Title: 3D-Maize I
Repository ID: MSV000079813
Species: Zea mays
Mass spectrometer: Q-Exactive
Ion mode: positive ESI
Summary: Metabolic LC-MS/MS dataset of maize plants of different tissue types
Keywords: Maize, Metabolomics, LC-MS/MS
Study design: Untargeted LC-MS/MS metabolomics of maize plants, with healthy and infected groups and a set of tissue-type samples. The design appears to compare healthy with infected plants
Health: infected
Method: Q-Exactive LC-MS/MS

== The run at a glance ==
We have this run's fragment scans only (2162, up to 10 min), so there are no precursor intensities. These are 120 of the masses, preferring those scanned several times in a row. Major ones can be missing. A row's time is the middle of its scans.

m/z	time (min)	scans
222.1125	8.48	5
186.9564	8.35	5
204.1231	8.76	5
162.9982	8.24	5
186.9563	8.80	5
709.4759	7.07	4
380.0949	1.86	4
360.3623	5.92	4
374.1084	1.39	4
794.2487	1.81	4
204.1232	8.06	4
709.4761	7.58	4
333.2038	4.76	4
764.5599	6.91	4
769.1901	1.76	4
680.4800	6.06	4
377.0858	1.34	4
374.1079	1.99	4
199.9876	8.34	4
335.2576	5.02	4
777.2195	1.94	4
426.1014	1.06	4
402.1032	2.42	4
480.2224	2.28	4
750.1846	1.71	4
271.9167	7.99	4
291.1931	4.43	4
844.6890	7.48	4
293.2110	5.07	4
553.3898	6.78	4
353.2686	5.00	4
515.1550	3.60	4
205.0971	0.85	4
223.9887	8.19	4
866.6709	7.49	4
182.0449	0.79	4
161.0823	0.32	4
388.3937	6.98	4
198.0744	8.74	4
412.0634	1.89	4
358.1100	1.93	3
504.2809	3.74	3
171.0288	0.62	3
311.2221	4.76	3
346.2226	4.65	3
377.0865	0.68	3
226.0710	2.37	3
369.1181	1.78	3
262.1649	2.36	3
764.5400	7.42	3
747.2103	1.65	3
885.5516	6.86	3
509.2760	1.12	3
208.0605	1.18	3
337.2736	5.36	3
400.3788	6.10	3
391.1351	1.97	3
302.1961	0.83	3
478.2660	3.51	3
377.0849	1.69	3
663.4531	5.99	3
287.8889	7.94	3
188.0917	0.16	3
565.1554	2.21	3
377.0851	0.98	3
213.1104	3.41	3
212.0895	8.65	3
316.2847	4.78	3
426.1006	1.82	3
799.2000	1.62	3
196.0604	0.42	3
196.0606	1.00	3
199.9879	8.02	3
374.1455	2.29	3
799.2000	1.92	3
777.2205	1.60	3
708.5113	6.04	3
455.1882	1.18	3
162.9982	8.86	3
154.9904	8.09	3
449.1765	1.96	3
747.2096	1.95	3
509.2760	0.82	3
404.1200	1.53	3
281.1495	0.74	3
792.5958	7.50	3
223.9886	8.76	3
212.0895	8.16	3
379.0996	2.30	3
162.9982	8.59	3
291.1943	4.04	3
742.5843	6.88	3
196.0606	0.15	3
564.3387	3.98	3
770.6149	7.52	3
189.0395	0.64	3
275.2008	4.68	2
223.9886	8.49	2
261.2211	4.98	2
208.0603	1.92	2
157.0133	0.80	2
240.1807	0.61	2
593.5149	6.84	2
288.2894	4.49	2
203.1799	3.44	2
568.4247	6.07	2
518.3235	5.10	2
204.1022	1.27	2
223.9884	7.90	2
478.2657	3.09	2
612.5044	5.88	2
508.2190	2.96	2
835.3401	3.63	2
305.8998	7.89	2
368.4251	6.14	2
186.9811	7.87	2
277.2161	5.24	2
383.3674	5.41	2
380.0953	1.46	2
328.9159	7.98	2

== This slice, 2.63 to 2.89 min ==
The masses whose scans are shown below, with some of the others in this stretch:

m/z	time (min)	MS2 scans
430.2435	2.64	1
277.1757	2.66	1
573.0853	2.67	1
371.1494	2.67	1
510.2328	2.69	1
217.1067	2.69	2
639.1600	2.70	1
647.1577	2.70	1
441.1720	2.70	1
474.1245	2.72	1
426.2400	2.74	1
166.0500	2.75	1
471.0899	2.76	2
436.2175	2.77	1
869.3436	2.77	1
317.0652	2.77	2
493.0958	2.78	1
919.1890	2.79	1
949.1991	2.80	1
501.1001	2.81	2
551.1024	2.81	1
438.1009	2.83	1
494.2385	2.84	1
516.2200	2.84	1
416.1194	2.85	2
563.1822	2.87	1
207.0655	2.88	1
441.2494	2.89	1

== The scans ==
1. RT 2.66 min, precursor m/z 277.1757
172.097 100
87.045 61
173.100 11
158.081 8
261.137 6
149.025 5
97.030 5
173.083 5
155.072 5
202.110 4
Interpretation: Ion formula probably C12H25N2O5+.
Peak formulas, by exact mass:
m/z 87.045 C4H7O2+
m/z 158.081 C7H12NO3+
m/z 172.097 C8H14NO3+

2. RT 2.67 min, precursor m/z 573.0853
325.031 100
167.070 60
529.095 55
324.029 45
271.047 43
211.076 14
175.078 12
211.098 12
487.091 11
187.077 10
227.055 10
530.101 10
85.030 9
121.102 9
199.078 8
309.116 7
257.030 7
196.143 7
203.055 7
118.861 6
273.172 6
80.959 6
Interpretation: Ion C24H22NaO15+, likely [M+Na]+ of C24H22O15; structure open.

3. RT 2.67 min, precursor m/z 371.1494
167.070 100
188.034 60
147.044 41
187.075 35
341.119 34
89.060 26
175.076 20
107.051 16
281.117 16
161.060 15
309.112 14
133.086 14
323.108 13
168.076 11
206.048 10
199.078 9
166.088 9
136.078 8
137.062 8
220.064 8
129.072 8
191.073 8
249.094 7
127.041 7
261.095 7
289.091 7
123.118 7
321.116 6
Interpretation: Ion formula probably C21H23O6+.
Peak formulas, by exact mass:
m/z 123.118 C9H15+
m/z 147.044 C9H7O2+
m/z 161.060 C10H9O2+
m/z 167.070 C9H11O3+
m/z 175.076 C11H11O2+
m/z 187.075 C12H11O2+
m/z 309.112 C19H17O4+ loss of C2H6O2

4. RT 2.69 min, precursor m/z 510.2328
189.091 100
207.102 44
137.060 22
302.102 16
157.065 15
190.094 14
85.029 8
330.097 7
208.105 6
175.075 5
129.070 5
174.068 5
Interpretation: Ion C25H36NO10+, likely [M+NH4]+ of C25H32O10; structure open.
Structure candidates for C25H32O10 [M+NH4]+, most likely first:
COc1cc(C2c3cc(O)ccc3CC(CO)C2COC2OC(CO)C(O)C(O)C2O)ccc1O: 0.06
Schizandriside, COc1cc(C2c3cc(O)c(OC)cc3CC(CO)C2COC2OCC(O)C(O)C2O)ccc1O: 0.04
other: 0.90
Peak formulas, by exact mass:
m/z 85.029 C4H5O2+
m/z 129.070 C10H9+
m/z 137.060 C8H9O2+
m/z 157.065 C11H9O+
m/z 175.075 C11H11O2+
m/z 189.091 C12H13O2+
m/z 207.102 C12H15O3+
m/z 302.102 C16H16NO5+

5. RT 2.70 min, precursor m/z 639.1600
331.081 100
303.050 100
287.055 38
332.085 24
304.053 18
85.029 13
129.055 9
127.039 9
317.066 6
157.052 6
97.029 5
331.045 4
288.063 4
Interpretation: Low-mass fragments fit 129.055 C6H9O3+, 127.039 C6H7O3+, 85.029 C4H5O2+. No formula scored well. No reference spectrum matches.

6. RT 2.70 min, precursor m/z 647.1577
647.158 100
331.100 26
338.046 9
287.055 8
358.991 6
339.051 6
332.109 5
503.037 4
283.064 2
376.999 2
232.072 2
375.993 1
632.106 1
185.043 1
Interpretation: [M+Na]+ of C28H32O16: isorhamnetin-3-O-rutinoside, COc1cc(-c2oc3cc(O)cc(O)c3c(=O)c2OC2OC(COC3OC(C)C(O)C(O)C3O)C(O)C(O)C2O)ccc1O, or an isomer much like it. Class: Flavonoids.
Structure candidates for C28H32O16 [M+Na]+, most likely first:
isorhamnetin-3-O-rutinoside, COc1cc(-c2oc3cc(O)cc(O)c3c(=O)c2OC2OC(COC3OC(C)C(O)C(O)C3O)C(O)C(O)C2O)ccc1O: 0.22
Isorhamnetin 3-O-neohesperidoside, COc1cc(-c2oc3cc(O)cc(O)c3c(=O)c2OC2OC(CO)C(O)C(O)C2OC2OC(C)C(O)C(O)C2O)ccc1O: 0.10
Tamarixetin 3-robinobioside, COc1ccc(-c2oc3cc(O)cc(O)c3c(=O)c2OC2OC(COC3OC(C)C(O)C(O)C3O)C(O)C(O)C2O)cc1O: 0.08
7-O-Methylrutin, COc1cc(O)c2c(=O)c(OC3OC(COC4OC(C)C(O)C(O)C4O)C(O)C(O)C3O)c(-c3ccc(O)c(O)c3)oc2c1: 0.07
COc1cc(-c2oc3cc(O)cc(O)c3c(=O)c2OC2OC(CO)C(OC3OC(C)C(O)C(O)C3O)C(O)C2O)ccc1O: 0.03
other: 0.50
Peak formulas, by exact mass:
m/z 185.043 C6H10NaO5+
m/z 283.064 C7H16NaO10+
m/z 287.055 C15H11O6+
m/z 331.100 C12H20NaO9+
m/z 339.051 C18H11O7+
m/z 376.999 C12H9O14+
m/z 647.158 precursor

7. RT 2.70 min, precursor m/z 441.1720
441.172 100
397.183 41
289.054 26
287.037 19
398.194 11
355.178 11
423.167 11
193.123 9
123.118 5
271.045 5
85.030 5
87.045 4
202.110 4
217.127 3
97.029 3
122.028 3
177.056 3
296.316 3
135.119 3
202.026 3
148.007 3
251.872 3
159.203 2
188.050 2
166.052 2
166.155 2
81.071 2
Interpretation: Ion C19H30NaO10+, likely [M+Na]+ of C19H30O10; structure open.
Structure candidates for C19H30O10 [M+Na]+, most likely first:
CC(C)C1=CC(OC2OC(COC(=O)CC(=O)O)C(O)C(O)C2O)C(C)(O)CC1: 0.09
C=CC(C)(O)CCC=C(C)COC1OC(COC(=O)CC(=O)O)C(O)C(O)C1O (in silico): 0.04
other: 0.87
Peak formulas, by exact mass:
m/z 81.071 C6H9+
m/z 87.045 C4H7O2+
m/z 97.029 C5H5O2+
m/z 193.123 C12H17O2+
m/z 271.045 C11H11O8+
m/z 287.037 C9H12NaO9+
m/z 289.054 C9H14NaO9+
m/z 397.183 C18H30NaO8+ loss of CO2
m/z 441.172 precursor

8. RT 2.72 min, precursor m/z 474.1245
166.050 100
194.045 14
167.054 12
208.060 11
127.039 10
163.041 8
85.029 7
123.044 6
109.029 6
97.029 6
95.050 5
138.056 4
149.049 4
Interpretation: The ion is C19H24NO13+. Class: Organooxygen compounds.
Peak formulas, by exact mass:
m/z 85.029 C4H5O2+
m/z 95.050 C6H7O+
m/z 97.029 C5H5O2+
m/z 109.029 C6H5O2+
m/z 123.044 C7H7O2+
m/z 127.039 C6H7O3+
m/z 166.050 C8H8NO3+
m/z 194.045 C9H8NO4+
m/z 208.060 C10H10NO4+

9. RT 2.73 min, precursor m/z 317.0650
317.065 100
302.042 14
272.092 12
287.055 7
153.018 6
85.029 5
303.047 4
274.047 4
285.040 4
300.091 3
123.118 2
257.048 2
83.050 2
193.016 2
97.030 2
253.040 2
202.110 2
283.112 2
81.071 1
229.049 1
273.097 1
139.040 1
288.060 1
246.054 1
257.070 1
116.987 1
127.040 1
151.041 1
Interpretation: The ion is C16H13O7+.

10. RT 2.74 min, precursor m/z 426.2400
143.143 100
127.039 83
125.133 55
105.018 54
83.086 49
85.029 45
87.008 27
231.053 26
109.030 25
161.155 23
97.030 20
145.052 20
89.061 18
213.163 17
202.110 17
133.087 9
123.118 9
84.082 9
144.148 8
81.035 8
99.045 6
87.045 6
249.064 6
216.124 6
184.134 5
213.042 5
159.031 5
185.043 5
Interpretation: Low-mass fragments fit 145.052 C7H5N4+, 143.143 C9H19O+, 127.039 C6H7O3+, 125.133 C9H17+, 123.118 C9H15+, 105.018 C3H5O4+, 87.008 C3H3O3+, 85.029 C4H5O2+, 83.086 C6H11+. No formula scored well. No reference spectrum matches.

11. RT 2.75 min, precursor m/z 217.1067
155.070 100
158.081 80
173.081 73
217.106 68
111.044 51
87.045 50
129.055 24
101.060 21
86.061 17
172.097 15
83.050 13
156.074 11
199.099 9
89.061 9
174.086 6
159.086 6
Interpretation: [M+H]+ of C10H16O5; best candidate, uncertain: Lactone G (AA-DEG), O=C1CCCCC(=O)OCCOCCO1. This scan alone may not settle the call.
Structure candidates for C10H16O5 [M+H]+, most likely first:
Lactone G (AA-DEG), O=C1CCCCC(=O)OCCOCCO1: 0.58
other: 0.42
Peak formulas, by exact mass:
m/z 83.050 C5H7O+
m/z 87.045 C4H7O2+
m/z 101.060 C5H9O2+
m/z 111.044 C6H7O2+
m/z 129.055 C6H9O3+ loss of C4H8O2
m/z 155.070 C8H11O3+ loss of C2H6O2
m/z 173.081 C8H13O4+ loss of C2H4O
m/z 217.106 precursor

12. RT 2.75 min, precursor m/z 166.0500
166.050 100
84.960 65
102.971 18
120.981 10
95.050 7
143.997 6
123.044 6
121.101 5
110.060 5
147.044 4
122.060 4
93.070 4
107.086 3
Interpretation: Reads as calcium adduct ion (CaC2H12N3O3+).

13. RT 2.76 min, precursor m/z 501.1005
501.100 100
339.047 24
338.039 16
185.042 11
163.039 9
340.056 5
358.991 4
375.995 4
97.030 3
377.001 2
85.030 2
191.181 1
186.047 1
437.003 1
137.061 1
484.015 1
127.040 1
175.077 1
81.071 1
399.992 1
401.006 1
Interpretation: Tentatively Isorhamnetin-3-O-glucoside, COc1cc(-c2oc3cc(O)cc(O)c3c(=O)c2OC2OC(CO)C(O)C(O)C2O)ccc1O or a related isomer (C22H22O12, [M+Na]+). Class: Flavonoids.
Peak formulas, by exact mass:
m/z 85.030 C4H5O2+
m/z 127.040 C6H7O3+
m/z 137.061 C8H9O2+
m/z 163.039 C9H7O3+
m/z 185.042 C6H10NaO5+
m/z 338.039 C16H11NaO7+•
m/z 339.047 C16H12NaO7+
m/z 340.056 C16H13NaO7+•
m/z 501.100 precursor

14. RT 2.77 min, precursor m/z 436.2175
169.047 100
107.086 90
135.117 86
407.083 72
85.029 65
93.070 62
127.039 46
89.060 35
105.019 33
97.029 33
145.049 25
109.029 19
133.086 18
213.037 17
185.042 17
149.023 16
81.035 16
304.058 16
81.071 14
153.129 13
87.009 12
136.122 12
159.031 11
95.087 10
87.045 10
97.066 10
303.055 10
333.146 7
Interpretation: Appears at about the same time as scan 7, and the two masses fit one molecule, C19H30O10, as [M+Na]+ there and [M+NH4]+ here. That would make the ion C19H34NO10+.
Structure candidates for C19H30O10 [M+NH4]+, most likely first:
CC(C)C1=CC(OC2OC(COC(=O)CC(=O)O)C(O)C(O)C2O)C(C)(O)CC1: 0.10
CC(C)C1=C(OC2OC(COC(=O)CC(=O)O)C(O)C(O)C2O)CC(C)(O)CC1: 0.04
other: 0.86
Peak formulas, by exact mass:
m/z 85.029 C4H5O2+
m/z 89.060 C4H9O2+
m/z 93.070 C7H9+
m/z 97.029 C5H5O2+
m/z 97.066 C6H9O+
m/z 105.019 C3H5O4+
m/z 107.086 C8H11+
m/z 109.029 C6H5O2+
m/z 127.039 C6H7O3+
m/z 133.086 C6H13O3+
m/z 135.117 C10H15+
m/z 145.049 C6H9O4+
m/z 149.023 C8H5O3+
m/z 159.031 C9H5NO2+•

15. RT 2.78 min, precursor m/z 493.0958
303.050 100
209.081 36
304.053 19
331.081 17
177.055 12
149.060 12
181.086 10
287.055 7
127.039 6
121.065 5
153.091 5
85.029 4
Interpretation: Ion C22H21O13+, likely [M+H]+ of C22H20O13; structure open.
Structure candidates for C22H20O13 [M+H]+, most likely first:
O=COCC1OC(Oc2c(-c3ccc(O)c(O)c3)oc3cc(O)cc(O)c3c2=O)C(O)C(O)C1O (in silico): 0.06
O=CC1(Oc2c(-c3ccc(O)c(O)c3)oc3cc(O)cc(O)c3c2=O)OC(CO)C(O)C(O)C1O: 0.04
other: 0.90
Peak formulas, by exact mass:
m/z 85.029 C4H5O2+
m/z 121.065 C8H9O+
m/z 127.039 C6H7O3+
m/z 149.060 C9H9O2+
m/z 153.091 C9H13O2+
m/z 177.055 C10H9O3+
m/z 181.086 C10H13O3+
m/z 209.081 C11H13O4+
m/z 287.055 C15H11O6+
m/z 303.050 C15H11O7+
m/z 331.081 C17H15O7+

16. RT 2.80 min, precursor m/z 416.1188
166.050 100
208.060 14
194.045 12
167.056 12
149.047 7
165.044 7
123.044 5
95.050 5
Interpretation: Ion C17H22NO11+, likely [M+H]+ of C17H21NO11; structure open.
Peak formulas, by exact mass:
m/z 95.050 C6H7O+
m/z 123.044 C7H7O2+
m/z 166.050 C8H8NO3+
m/z 194.045 C9H8NO4+
m/z 208.060 C10H10NO4+

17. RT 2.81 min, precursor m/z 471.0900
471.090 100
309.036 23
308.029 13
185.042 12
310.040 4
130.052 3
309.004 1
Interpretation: The ion is C21H20NaO11+.

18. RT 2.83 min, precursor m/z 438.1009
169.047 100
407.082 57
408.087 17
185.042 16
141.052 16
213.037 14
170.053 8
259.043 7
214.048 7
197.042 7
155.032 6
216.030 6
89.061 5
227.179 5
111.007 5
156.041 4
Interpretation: Appears at about the same time as scan 16, and the two masses fit one molecule, C17H21NO11, as [M+H]+ there and [M+Na]+ here. That would make the ion C17H21NNaO11+.
Peak formulas, by exact mass:
m/z 111.007 C5H3O3+
m/z 141.052 C5H10NaO3+
m/z 155.032 C5H8NaO4+
m/z 156.041 C8H7NNaO+
m/z 169.047 C6H10NaO4+
m/z 185.042 C6H10NaO5+
m/z 197.042 C7H10NaO5+
m/z 213.037 C7H10NaO6+
m/z 214.048 C10H9NNaO3+
m/z 216.030 C11H6NO4+
m/z 259.043 C8H12NaO8+
m/z 407.082 C16H18NNaO10+•

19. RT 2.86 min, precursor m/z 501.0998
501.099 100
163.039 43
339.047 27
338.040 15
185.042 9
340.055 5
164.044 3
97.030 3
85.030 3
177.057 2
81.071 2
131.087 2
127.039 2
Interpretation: The ion is C22H22NaO12+. This scan alone may not settle the call.
Structure candidates for C22H22O12 [M+Na]+, most likely first:
Neochilenin, COc1c(-c2ccc(OC3OC(CO)C(O)C(O)C3O)c(O)c2)oc2cc(O)cc(O)c2c1=O: 0.20
COc1cc(-c2oc3cc(O)cc(OC4OC(CO)C(O)C(O)C4O)c3c(=O)c2O)ccc1O: 0.08
COc1c(-c2ccc(O)c(O)c2)oc2cc(O)cc(OC3OC(CO)C(O)C(O)C3O)c2c1=O: 0.08
Ophioglonol 4'-O-glucopyranoside, O=c1c(CO)c(-c2ccc(OC3OC(CO)C(O)C(O)C3O)c(O)c2)oc2cc(O)cc(O)c12: 0.04
other: 0.60
Peak formulas, by exact mass:
m/z 81.071 C6H9+
m/z 85.030 C4H5O2+
m/z 127.039 C6H7O3+
m/z 163.039 C9H7O3+
m/z 185.042 C6H10NaO5+
m/z 338.040 C16H11NaO7+•
m/z 339.047 C16H12NaO7+
m/z 340.055 C16H13NaO7+•
m/z 501.099 precursor

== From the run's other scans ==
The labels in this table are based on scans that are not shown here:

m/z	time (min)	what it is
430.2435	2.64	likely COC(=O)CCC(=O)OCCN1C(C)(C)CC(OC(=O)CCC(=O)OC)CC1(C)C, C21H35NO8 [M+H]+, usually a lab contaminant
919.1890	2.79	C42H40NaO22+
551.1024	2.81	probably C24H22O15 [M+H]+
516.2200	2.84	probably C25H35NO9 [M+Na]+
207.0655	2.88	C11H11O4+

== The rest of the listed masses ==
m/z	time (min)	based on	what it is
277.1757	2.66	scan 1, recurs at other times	tentatively C12H25N2O5+ (perhaps background, or a peak's tail)
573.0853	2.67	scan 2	probably C24H22O15 [M+Na]+
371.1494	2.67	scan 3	tentatively C21H23O6+
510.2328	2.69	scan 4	probably C25H32O10 [M+NH4]+
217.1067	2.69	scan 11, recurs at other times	tentatively Lactone G (AA-DEG), C10H16O5 [M+H]+, usually a lab contaminant (perhaps background, or a peak's tail)
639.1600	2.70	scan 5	unlabelled
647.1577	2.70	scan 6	isorhamnetin-3-O-rutinoside or an isomer, C28H32O16 [M+Na]+
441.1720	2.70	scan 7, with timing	probably [M+Na]+ of the molecule that gives 436.2175 (C19H30O10)
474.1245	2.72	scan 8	C19H24NO13+
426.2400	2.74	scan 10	unlabelled
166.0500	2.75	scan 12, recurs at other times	probably a calcium adduct ion (perhaps background, or a peak's tail)
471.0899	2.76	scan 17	probably C21H20NaO11+
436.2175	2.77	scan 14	probably C19H30O10 [M+NH4]+
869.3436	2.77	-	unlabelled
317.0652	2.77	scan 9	probably C16H13O7+
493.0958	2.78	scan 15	probably C22H20O13 [M+H]+
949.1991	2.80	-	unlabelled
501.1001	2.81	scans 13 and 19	tentatively Isorhamnetin-3-O-glucoside or an isomer, C22H22O12 [M+Na]+
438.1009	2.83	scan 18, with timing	probably [M+Na]+ of the molecule that gives 416.1194 (C17H21NO11)
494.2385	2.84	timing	probably [M+H]+ of the molecule that gives 516.2200 (C25H35NO9)
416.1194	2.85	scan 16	probably C17H21NO11 [M+H]+
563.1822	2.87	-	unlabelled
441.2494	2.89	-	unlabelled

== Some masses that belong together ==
- At 2.77 min, 2 masses probably come from one molecule, C19H30O10: 436.2175 [M+NH4]+ and 441.1720 [M+Na]+.
- At 2.84 min, 2 masses probably come from one molecule, C25H35NO9: 516.2200 [M+Na]+ and 494.2385 [M+H]+.
- At 2.85 min, 2 masses probably come from one molecule, C17H21NO11: 416.1194 [M+H]+ and 438.1009 [M+Na]+.